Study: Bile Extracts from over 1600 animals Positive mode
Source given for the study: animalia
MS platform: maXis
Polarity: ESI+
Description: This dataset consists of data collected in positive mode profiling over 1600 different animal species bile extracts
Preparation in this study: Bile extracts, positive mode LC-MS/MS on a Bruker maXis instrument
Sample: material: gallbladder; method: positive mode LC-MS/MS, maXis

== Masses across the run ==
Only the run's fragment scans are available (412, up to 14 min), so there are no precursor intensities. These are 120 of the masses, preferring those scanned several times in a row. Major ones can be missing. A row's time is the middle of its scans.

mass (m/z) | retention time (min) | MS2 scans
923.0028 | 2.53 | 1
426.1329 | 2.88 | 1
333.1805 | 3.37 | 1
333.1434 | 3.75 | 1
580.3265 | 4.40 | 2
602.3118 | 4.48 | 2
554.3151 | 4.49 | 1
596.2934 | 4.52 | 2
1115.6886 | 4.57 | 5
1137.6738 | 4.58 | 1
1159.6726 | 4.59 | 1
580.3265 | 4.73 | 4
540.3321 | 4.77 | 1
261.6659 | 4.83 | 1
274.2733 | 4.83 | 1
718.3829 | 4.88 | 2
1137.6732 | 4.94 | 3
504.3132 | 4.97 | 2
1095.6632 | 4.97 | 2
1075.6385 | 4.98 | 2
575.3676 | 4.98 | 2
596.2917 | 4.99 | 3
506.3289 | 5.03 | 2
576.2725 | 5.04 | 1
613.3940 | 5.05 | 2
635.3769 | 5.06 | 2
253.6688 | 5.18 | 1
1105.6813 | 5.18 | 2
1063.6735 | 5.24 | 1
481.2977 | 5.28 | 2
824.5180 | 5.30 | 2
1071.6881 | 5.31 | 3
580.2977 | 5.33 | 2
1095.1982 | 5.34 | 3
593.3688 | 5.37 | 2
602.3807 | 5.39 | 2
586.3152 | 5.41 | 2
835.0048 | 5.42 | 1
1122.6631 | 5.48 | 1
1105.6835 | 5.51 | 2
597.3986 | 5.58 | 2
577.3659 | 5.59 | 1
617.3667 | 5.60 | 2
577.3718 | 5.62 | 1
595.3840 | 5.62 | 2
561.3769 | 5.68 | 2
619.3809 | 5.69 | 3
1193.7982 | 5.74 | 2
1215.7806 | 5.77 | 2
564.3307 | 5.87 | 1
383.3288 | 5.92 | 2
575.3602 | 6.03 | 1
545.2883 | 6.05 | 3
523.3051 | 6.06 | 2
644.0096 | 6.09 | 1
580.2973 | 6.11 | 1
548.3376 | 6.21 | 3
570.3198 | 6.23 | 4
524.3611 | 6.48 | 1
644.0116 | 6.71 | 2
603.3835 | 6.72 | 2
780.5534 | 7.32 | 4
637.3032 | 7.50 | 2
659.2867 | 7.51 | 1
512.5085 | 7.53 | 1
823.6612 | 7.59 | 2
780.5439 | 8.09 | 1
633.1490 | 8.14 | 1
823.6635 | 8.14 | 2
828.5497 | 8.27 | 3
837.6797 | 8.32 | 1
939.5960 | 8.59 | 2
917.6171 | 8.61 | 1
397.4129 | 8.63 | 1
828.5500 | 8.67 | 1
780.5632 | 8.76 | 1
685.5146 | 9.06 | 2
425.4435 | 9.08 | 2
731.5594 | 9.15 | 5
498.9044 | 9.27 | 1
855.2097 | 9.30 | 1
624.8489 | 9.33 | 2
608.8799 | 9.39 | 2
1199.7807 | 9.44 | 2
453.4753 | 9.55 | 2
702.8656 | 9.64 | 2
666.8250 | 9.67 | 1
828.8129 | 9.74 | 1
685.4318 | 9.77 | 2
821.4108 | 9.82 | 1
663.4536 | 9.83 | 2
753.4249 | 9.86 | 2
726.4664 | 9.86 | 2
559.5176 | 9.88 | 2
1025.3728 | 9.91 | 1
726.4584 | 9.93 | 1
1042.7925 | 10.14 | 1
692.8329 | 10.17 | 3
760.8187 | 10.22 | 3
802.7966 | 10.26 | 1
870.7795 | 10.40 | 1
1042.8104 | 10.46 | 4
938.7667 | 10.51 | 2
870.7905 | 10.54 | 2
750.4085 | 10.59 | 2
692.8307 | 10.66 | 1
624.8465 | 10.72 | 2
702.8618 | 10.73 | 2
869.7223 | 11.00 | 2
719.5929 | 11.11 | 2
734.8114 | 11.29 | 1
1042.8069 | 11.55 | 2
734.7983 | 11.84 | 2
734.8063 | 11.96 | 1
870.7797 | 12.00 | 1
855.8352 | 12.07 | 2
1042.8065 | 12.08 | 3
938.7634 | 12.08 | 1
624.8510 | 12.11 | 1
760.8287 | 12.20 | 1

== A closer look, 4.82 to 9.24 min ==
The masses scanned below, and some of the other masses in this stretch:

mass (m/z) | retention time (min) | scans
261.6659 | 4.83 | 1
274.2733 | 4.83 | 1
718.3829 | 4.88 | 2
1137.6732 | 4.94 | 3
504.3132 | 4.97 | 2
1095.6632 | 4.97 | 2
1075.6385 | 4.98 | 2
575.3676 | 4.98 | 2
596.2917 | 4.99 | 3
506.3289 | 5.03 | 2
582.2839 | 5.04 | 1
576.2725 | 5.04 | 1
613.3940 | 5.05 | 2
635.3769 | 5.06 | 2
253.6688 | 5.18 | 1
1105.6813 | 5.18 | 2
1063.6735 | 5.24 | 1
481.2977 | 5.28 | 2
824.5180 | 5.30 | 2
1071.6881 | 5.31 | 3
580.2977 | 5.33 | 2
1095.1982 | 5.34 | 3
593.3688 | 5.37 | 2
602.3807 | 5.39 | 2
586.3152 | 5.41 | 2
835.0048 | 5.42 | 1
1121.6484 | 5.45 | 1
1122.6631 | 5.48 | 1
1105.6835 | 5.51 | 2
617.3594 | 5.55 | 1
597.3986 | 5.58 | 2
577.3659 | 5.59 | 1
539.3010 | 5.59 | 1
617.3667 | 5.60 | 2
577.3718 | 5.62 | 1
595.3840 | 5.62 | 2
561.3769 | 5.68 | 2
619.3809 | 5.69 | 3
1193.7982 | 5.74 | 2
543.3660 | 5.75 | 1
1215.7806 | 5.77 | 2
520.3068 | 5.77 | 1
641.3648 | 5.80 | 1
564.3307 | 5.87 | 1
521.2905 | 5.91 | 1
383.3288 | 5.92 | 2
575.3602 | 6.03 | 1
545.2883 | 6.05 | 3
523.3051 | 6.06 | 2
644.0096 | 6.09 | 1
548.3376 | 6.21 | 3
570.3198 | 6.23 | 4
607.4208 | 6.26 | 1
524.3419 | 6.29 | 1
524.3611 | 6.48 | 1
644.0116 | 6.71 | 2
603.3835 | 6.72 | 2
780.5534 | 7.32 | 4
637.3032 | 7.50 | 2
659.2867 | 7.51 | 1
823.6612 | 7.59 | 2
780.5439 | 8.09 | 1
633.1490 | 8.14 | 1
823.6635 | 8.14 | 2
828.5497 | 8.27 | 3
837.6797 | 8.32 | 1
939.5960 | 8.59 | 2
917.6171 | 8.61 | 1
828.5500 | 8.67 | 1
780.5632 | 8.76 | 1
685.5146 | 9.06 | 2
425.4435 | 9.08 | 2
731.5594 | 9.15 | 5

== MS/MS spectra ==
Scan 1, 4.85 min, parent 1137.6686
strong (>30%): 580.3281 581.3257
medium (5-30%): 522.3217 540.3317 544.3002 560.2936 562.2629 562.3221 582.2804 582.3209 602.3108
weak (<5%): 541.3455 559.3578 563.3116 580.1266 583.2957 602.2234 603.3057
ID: Best ion formula, uncertain: C58H102N2NaO14S2+. Some main peaks are unassigned, so the spectrum may be mixed.

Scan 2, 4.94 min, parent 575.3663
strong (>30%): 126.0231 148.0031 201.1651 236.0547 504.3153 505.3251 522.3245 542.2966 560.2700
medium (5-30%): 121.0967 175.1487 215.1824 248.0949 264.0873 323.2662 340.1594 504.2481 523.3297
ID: [M+NH4]+ of C29H51NO7S; a weak lead is CC(CCCC(C)C1CCC2C3C(O)CC4CC(O)CCC4(C)C3CC(O)C12C)C(=O)NCCS(=O)(=O)O or something close to it. A better scan would help confirm this. (p = 0.51).
Peak formulas, by exact mass: 121.0967 C4H13N2O2+; 126.0231 C2H8NO3S+; 175.1487 C13H19+; 215.1824 C13H27S+; 248.0949 C10H18NO4S+; 323.2662 C19H35N2O2+; 504.3153 C29H46NO4S+; 505.3251 C25H49N2O6S+ loss of C4H6O; 522.3245 C29H48NO5S+ loss of 2 H2O + NH3
Possible structures for C29H51NO7S [M+NH4]+ (probability): CC(CCCC(C)C1CCC2C3C(O)CC4CC(O)CCC4(C)C3CC(O)C12C)C(=O)NCCS(=O)(=O)O 21%; CC(CCCC(C)C1CCC2C3C(O)CC4CC(O)CC(O)C4(C)C3CCC12C)C(=O)NCCS(=O)(=O)O 3%; something else 76%

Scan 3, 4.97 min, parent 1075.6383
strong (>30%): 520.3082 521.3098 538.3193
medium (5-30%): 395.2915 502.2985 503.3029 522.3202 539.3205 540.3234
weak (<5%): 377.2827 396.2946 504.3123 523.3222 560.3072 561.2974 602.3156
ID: Best ion formula, uncertain: C58H95N2O12S2+. This ion alone may not settle the call. Some main peaks are unassigned, so the spectrum may be mixed.

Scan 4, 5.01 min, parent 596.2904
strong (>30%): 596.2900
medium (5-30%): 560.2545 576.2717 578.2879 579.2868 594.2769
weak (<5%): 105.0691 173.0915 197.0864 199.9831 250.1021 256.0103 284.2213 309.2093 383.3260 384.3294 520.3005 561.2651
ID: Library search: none. Formula: undetermined.

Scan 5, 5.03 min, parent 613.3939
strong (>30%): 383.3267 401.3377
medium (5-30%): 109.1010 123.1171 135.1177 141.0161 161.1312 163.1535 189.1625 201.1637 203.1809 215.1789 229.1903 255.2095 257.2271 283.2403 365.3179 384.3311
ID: Ion C33H57O10+, likely [M+H]+ of C33H56O10; structure open. (p = 0.89). Likely class: Steroids and steroid derivatives.
Peak formulas, by exact mass: 109.1010 C8H13+; 123.1171 C9H15+; 135.1177 C10H15+; 161.1312 C12H17+; 189.1625 C14H21+; 201.1637 C15H21+; 203.1809 C15H23+; 215.1789 C16H23+; 255.2095 C19H27+; 257.2271 C19H29+; 283.2403 C21H31+; 383.3267 C27H43O+; 401.3377 C27H45O2+

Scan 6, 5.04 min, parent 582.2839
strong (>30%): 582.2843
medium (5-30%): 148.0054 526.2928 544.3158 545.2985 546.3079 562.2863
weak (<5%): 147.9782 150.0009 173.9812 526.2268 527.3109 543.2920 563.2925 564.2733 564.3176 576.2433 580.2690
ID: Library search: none. Formula: undetermined. Mass differences fit HCl to 546.3079.

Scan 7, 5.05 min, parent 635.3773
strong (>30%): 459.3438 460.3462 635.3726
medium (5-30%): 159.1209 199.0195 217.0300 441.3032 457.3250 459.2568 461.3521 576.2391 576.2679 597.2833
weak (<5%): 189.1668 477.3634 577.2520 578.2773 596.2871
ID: Appears at about the same time as scan 5, and the two masses fit one molecule, C33H56O10, as [M+H]+ there and [M+Na]+ here. From this scan alone: Best ion formula, uncertain: C35H55O10+. A better scan would help confirm this. (p = 0.78).
Peak formulas, by exact mass: 459.2568 C23H39O9+ loss of C12H16O; 459.3438 C29H47O4+ loss of C6H8O6; 635.3726 C35H55O10+ precursor

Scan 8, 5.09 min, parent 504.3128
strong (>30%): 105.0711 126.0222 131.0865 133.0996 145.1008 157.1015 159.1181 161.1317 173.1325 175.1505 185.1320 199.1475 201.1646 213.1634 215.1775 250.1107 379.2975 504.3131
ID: Best ion formula, uncertain: C29H46NO4S+. (p = 0.69).
Peak formulas, by exact mass: 105.0711 C8H9+; 126.0222 C2H8NO3S+; 131.0865 C10H11+; 133.0996 C10H13+; 145.1008 C11H13+; 157.1015 C12H13+; 159.1181 C12H15+; 161.1317 C12H17+; 173.1325 C13H17+; 175.1505 C10H23S+; 185.1320 C14H17+; 199.1475 C15H19+; 201.1646 C15H21+; 213.1634 C16H21+; 215.1775 C16H23+; 250.1107 C10H20NO4S+; 379.2975 C27H39O+ loss of C2H7NO3S; 504.3131 C29H46NO4S+ precursor

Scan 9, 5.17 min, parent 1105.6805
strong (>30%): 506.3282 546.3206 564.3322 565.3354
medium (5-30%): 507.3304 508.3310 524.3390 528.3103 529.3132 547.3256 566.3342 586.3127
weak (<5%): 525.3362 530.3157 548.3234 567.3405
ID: Best ion formula, uncertain: C58H102N2NaO12S2+. Some main peaks are unassigned, so the spectrum may be mixed.

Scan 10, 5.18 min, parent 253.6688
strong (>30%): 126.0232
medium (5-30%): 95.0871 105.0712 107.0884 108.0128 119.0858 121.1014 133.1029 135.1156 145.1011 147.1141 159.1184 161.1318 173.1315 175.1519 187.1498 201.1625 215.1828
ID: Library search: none. Formula: undetermined.

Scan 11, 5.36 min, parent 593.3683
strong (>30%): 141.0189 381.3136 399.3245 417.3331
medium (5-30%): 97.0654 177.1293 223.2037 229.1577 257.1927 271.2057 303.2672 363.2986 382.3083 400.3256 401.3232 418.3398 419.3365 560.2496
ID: Ion C33H53O9+, likely [M+H]+ of C33H52O9; structure open. (p = 0.95). Likely class: Steroids and steroid derivatives.
Peak formulas, by exact mass: 97.0654 C6H9O+; 141.0189 C6H5O4+; 223.2037 C15H27O+; 229.1577 C16H21O+; 271.2057 C19H27O+; 303.2672 C21H35O+; 381.3136 C27H41O+; 399.3245 C27H43O2+ loss of C6H10O7; 417.3331 C27H45O3+ loss of C6H8O6

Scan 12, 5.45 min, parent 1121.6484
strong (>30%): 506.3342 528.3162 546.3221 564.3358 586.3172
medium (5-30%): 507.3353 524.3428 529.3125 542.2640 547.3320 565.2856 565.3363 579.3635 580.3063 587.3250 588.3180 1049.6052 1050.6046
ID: Best ion formula, uncertain: C58H102KN2O12S2+. This ion alone may not settle the call. Some main peaks are unassigned, so the spectrum may be mixed.

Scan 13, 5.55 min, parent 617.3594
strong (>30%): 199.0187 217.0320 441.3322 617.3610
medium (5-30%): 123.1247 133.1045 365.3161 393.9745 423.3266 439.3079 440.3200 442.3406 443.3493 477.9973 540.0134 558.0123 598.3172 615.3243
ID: Ion C33H54NaO9+, likely [M+Na]+ of C33H54O9; structure open. A better scan would help confirm this. (p = 0.80).
Peak formulas, by exact mass: 439.3079 C25H43O6+ loss of C8H11NaO3; 441.3322 C27H46NaO3+ loss of C6H8O6; 617.3610 C33H54NaO9+ precursor

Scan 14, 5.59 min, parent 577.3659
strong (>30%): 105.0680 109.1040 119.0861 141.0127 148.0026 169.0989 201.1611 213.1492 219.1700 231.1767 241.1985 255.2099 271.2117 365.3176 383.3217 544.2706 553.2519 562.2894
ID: Best ion formula, uncertain: C33H53O8+. A better scan would help confirm this. Some main peaks are unassigned, so the spectrum may be mixed.

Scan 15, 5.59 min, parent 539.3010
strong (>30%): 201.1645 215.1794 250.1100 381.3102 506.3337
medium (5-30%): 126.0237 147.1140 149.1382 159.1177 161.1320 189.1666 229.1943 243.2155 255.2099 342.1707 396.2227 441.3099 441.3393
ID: Best ion formula, uncertain: C27H48NaO7S+. A better scan would help confirm this. (p = 0.86).
Peak formulas, by exact mass: 159.1177 C12H15+; 161.1320 C12H17+; 189.1666 C11H25S+; 201.1645 C15H21+; 215.1794 C16H23+; 243.2155 C15H31S+; 381.3102 C25H42NaO+ loss of C2H6O6S

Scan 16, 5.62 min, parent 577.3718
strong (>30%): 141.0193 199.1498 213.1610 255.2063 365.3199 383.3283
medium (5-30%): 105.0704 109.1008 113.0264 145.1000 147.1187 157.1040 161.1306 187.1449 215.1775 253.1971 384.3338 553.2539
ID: The ion is C33H53O8+.

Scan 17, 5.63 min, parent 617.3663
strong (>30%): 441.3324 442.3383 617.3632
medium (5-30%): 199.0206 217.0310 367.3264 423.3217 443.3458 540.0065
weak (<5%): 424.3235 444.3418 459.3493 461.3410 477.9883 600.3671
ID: Best ion formula, uncertain: C33H54NaO9+. A better scan would help confirm this. (p = 0.82).
Peak formulas, by exact mass: 199.0206 C6H8NaO6+; 217.0310 C6H10NaO7+; 441.3324 C27H46NaO3+ loss of C6H8O6; 443.3458 C27H48NaO3+ loss of C6H6O6; 617.3632 C33H54NaO9+ precursor

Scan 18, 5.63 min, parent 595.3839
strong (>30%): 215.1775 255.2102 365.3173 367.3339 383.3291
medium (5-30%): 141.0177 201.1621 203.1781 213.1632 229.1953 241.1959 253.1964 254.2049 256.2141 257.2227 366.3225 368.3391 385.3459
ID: Best ion formula, uncertain: C33H55O9+. (p = 0.53).
Peak formulas, by exact mass: 141.0177 C6H5O4+; 201.1621 C15H21+; 203.1781 C15H23+; 213.1632 C16H21+; 215.1775 C16H23+; 229.1953 C17H25+; 241.1959 C18H25+; 253.1964 C19H25+; 255.2102 C19H27+; 365.3173 C27H41+; 367.3339 C27H43+; 383.3291 C27H43O+; 385.3459 C27H45O+
Possible structures for C33H56O10 [M+H-H2O]+ (probability): cholestane-3,7,12,25-tetrol-3-glucuronide, CC(CCCC(C)(C)O)C1CCC2C3C(O)CC4CC(OC5OC(C(=O)O)C(O)C(O)C5O)CCC4(C)C3CC(O)C12C 26%; something else 74%

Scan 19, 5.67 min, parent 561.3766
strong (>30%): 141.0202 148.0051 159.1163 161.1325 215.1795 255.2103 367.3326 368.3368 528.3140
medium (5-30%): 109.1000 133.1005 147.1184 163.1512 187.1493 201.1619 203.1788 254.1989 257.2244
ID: Best ion formula, uncertain: C33H53O7+. (p = 0.66).
Peak formulas, by exact mass: 109.1000 C8H13+; 133.1005 C10H13+; 159.1163 C12H15+; 161.1325 C12H17+; 187.1493 C14H19+; 201.1619 C15H21+; 203.1788 C15H23+; 215.1795 C16H23+; 255.2103 C19H27+; 257.2244 C19H29+; 367.3326 C27H43+ loss of C6H10O7
Possible structures for C33H52O7 [M+H]+ (probability): Vitamin D3 glucosiduronate, C=C1CCC(OC2OC(C(=O)O)C(O)C(O)C2O)CC1=CC=C1CCCC2(C)C1CCC2C(C)CCCC(C)C 28%; something else 72%

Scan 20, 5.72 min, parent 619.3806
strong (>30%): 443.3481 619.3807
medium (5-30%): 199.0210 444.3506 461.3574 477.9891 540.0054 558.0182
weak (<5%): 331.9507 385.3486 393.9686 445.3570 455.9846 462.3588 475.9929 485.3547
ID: Best ion formula, uncertain: C33H56NaO9+. (p = 0.62).
Peak formulas, by exact mass: 199.0210 C6H8NaO6+; 443.3481 C27H48NaO3+ loss of C6H8O6; 619.3807 C33H56NaO9+ precursor

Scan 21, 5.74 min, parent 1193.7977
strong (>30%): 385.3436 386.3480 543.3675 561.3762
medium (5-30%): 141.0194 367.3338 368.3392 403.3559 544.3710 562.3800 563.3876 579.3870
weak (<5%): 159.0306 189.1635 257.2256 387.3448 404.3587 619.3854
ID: Best ion formula, uncertain: C66H113O18+. This ion alone may not settle the call. Some main peaks are unassigned, so the spectrum may be mixed.

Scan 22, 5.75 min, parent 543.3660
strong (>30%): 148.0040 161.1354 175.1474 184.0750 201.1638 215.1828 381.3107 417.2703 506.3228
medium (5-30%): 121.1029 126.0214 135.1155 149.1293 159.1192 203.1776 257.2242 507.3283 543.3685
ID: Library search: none. Formula: undetermined. Mass differences fit C6H10O5 to 381.3107.

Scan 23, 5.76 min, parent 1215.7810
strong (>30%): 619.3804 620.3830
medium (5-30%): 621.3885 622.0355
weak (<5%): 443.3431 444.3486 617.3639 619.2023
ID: The ion is C66H112NaO18+. This ion alone may not settle the call. Some main peaks are unassigned, so the spectrum may be mixed.

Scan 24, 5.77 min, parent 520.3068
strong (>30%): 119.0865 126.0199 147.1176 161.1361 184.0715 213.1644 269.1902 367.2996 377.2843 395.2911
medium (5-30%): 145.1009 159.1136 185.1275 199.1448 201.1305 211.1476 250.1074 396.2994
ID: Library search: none. Formula: undetermined. Small ions: 145.1009 C11H13+.

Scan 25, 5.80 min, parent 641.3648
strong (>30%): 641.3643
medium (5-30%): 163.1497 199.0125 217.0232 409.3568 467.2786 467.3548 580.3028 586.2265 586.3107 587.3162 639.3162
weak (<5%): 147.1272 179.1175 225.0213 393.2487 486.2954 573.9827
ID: The ion is C35H54NaO9+. A better scan would help confirm this.

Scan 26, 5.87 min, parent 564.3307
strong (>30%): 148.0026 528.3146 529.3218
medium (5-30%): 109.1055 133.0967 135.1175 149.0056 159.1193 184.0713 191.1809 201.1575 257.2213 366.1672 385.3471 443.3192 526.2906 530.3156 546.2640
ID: Ion C29H51NNaO6S+, likely [M+Na]+ of C29H51NO6S; structure open. (p = 0.88). Likely class: Steroids and steroid derivatives.
Peak formulas, by exact mass: 135.1175 C10H15+; 159.1193 C9H19S+; 184.0713 C10H11NNaO+; 191.1809 C14H23+; 366.1672 C17H29NNaO4S+ loss of C12H22O2
Possible structures for C29H51NO6S [M+Na]+ (probability): 3alpha,7alpha-dihydroxy-5beta-cholestan-26-oyl taurine, CC(CCCC(C)C1CCC2C3C(O)CC4CC(O)CCC4(C)C3CCC12C)C(=O)NCCS(=O)(=O)O 17%; CC(CCCCCC(=O)NCCS(=O)(=O)O)C1CCC2C3CCC4CC(O)CCC4(C)C3CC(O)C12C (in silico) 5%; CCCC1(O)CC2CC(O)CCC2(C)C2CCC3(C)C(C(C)CCC(=O)NCCS(=O)(=O)O)CCC3C21 3%; something else 75%

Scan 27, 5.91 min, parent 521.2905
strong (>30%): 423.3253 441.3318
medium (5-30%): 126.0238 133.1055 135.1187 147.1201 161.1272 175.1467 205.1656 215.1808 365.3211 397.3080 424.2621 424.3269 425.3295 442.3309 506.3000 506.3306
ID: Ion C27H46NaO6S+, likely [M+Na]+ of C27H46O6S; structure open. A better scan would help confirm this. (p = 0.71).
Peak formulas, by exact mass: 133.1055 C7H17S+; 147.1201 C8H19S+; 423.3253 C27H44NaO2+ loss of H2O4S; 441.3318 C27H46NaO3+ loss of SO3

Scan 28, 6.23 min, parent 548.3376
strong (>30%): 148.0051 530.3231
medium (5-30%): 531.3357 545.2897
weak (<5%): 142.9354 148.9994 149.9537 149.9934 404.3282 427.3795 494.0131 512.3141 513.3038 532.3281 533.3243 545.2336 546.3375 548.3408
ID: Ion C29H51NNaO5S+, likely [M+Na]+ of C29H51NO5S; structure open. (p = 0.90). Likely class: Steroids and steroid derivatives.
Peak formulas, by exact mass: 530.3231 C29H49NNaO4S+ loss of H2O; 548.3408 C29H51NNaO5S+ precursor
Possible structures for C29H51NO5S [M+Na]+ (probability): CC(CCCC(C)C1CCC2C3CCC4CC(O)CCC4(C)C3CCC12C)C(=O)NCCS(=O)(=O)O (in silico) 12%; CCC1CC2C3CCC(C(C)CC(C)C(=O)NCCS(=O)(=O)O)C3(C)CCC2C2(C)CCC(O)CC12 8%; something else 80%

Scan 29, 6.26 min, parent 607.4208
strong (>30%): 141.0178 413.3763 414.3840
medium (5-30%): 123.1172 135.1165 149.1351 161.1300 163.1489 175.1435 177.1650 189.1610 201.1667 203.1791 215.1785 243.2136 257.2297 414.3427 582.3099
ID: Best ion formula, uncertain: C35H59O8+.

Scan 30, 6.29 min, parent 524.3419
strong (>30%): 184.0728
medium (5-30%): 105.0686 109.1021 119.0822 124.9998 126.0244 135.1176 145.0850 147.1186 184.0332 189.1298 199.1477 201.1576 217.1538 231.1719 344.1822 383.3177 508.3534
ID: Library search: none. Formula: undetermined. Small ions: 135.1176 C10H15+, 109.1021 C8H13+.

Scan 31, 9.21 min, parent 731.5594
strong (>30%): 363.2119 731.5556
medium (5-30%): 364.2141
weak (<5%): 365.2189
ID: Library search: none. Candidate ion formulas, none certain: C41H80O8P+ 0.25.

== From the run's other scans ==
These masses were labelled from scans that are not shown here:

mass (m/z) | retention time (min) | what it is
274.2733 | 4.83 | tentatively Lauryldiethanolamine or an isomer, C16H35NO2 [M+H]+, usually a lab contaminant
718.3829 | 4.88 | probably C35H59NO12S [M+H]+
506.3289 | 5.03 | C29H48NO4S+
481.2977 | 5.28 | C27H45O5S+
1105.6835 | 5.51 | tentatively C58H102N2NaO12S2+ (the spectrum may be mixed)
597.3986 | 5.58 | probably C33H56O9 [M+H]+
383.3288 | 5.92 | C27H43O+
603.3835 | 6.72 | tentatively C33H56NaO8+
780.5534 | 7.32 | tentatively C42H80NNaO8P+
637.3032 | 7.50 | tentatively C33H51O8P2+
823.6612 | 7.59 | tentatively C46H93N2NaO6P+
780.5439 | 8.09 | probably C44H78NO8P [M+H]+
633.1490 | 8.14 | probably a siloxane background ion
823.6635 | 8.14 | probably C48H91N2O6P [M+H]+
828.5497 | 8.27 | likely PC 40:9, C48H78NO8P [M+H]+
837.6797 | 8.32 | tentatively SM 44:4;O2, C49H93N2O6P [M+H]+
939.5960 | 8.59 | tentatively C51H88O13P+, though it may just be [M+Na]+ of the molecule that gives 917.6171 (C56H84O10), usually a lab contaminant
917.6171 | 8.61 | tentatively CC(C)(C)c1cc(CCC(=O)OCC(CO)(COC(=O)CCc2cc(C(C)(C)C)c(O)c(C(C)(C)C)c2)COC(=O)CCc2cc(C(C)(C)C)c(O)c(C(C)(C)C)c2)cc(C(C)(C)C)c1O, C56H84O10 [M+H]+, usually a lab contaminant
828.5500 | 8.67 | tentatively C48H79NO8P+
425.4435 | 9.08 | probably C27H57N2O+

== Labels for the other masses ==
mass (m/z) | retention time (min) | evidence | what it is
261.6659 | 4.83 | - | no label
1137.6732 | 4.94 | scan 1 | tentatively C58H102N2NaO14S2+ (the spectrum may be mixed)
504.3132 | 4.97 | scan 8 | tentatively C29H46NO4S+
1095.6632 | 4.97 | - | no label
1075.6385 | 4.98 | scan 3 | tentatively C58H95N2O12S2+ (the spectrum may be mixed)
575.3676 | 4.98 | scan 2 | tentatively CC(CCCC(C)C1CCC2C3C(O)CC4CC(O)CCC4(C)C3CC(O)C12C)C(=O)NCCS(=O)(=O)O or an isomer, C29H51NO7S [M+NH4]+
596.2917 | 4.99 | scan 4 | no label
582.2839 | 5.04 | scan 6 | no label
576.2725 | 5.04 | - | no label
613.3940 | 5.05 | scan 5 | probably C33H56O10 [M+H]+
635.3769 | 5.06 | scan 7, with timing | tentatively C35H55O10+, though it may just be [M+Na]+ of the molecule that gives 613.3940 (C33H56O10)
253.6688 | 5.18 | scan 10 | no label
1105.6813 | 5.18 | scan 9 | tentatively C58H102N2NaO12S2+ (the spectrum may be mixed)
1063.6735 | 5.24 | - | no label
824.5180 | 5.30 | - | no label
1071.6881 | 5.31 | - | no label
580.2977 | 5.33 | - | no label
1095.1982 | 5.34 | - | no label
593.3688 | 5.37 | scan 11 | probably C33H52O9 [M+H]+
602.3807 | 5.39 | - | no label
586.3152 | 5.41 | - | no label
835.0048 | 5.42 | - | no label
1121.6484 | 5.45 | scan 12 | tentatively C58H102KN2O12S2+ (the spectrum may be mixed)
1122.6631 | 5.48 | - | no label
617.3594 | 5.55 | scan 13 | probably C33H54O9 [M+Na]+
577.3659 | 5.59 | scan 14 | tentatively C33H53O8+ (the spectrum may be mixed)
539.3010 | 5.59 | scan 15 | tentatively C27H48NaO7S+
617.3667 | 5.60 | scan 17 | tentatively C33H54NaO9+
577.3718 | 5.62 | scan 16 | probably C33H53O8+
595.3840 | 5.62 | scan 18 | tentatively C33H55O9+
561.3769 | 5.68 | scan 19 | tentatively C33H53O7+
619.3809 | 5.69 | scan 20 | tentatively C33H56NaO9+
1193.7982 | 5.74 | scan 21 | tentatively C66H113O18+ (the spectrum may be mixed)
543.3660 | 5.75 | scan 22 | no label
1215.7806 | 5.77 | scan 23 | probably C66H112NaO18+ (the spectrum may be mixed)
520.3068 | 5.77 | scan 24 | no label
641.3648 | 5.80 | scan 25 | probably C35H54NaO9+
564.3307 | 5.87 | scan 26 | probably C29H51NO6S [M+Na]+
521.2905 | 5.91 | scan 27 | probably C27H46O6S [M+Na]+
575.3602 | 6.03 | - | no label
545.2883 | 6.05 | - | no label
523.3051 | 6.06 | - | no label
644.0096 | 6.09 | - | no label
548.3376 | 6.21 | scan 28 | probably C29H51NO5S [M+Na]+
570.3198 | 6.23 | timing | probably [M+2Na-H]+ of the molecule that gives 548.3376 (C29H51NO5S)
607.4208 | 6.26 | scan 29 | tentatively C35H59O8+
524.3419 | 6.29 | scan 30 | no label
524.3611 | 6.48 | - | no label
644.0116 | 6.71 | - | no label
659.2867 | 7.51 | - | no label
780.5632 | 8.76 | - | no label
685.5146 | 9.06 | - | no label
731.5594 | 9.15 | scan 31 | no label

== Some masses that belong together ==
- At 6.21 min, 2 masses probably come from one molecule, C29H51NO5S: 548.3376 [M+Na]+ and 570.3198 [M+2Na-H]+.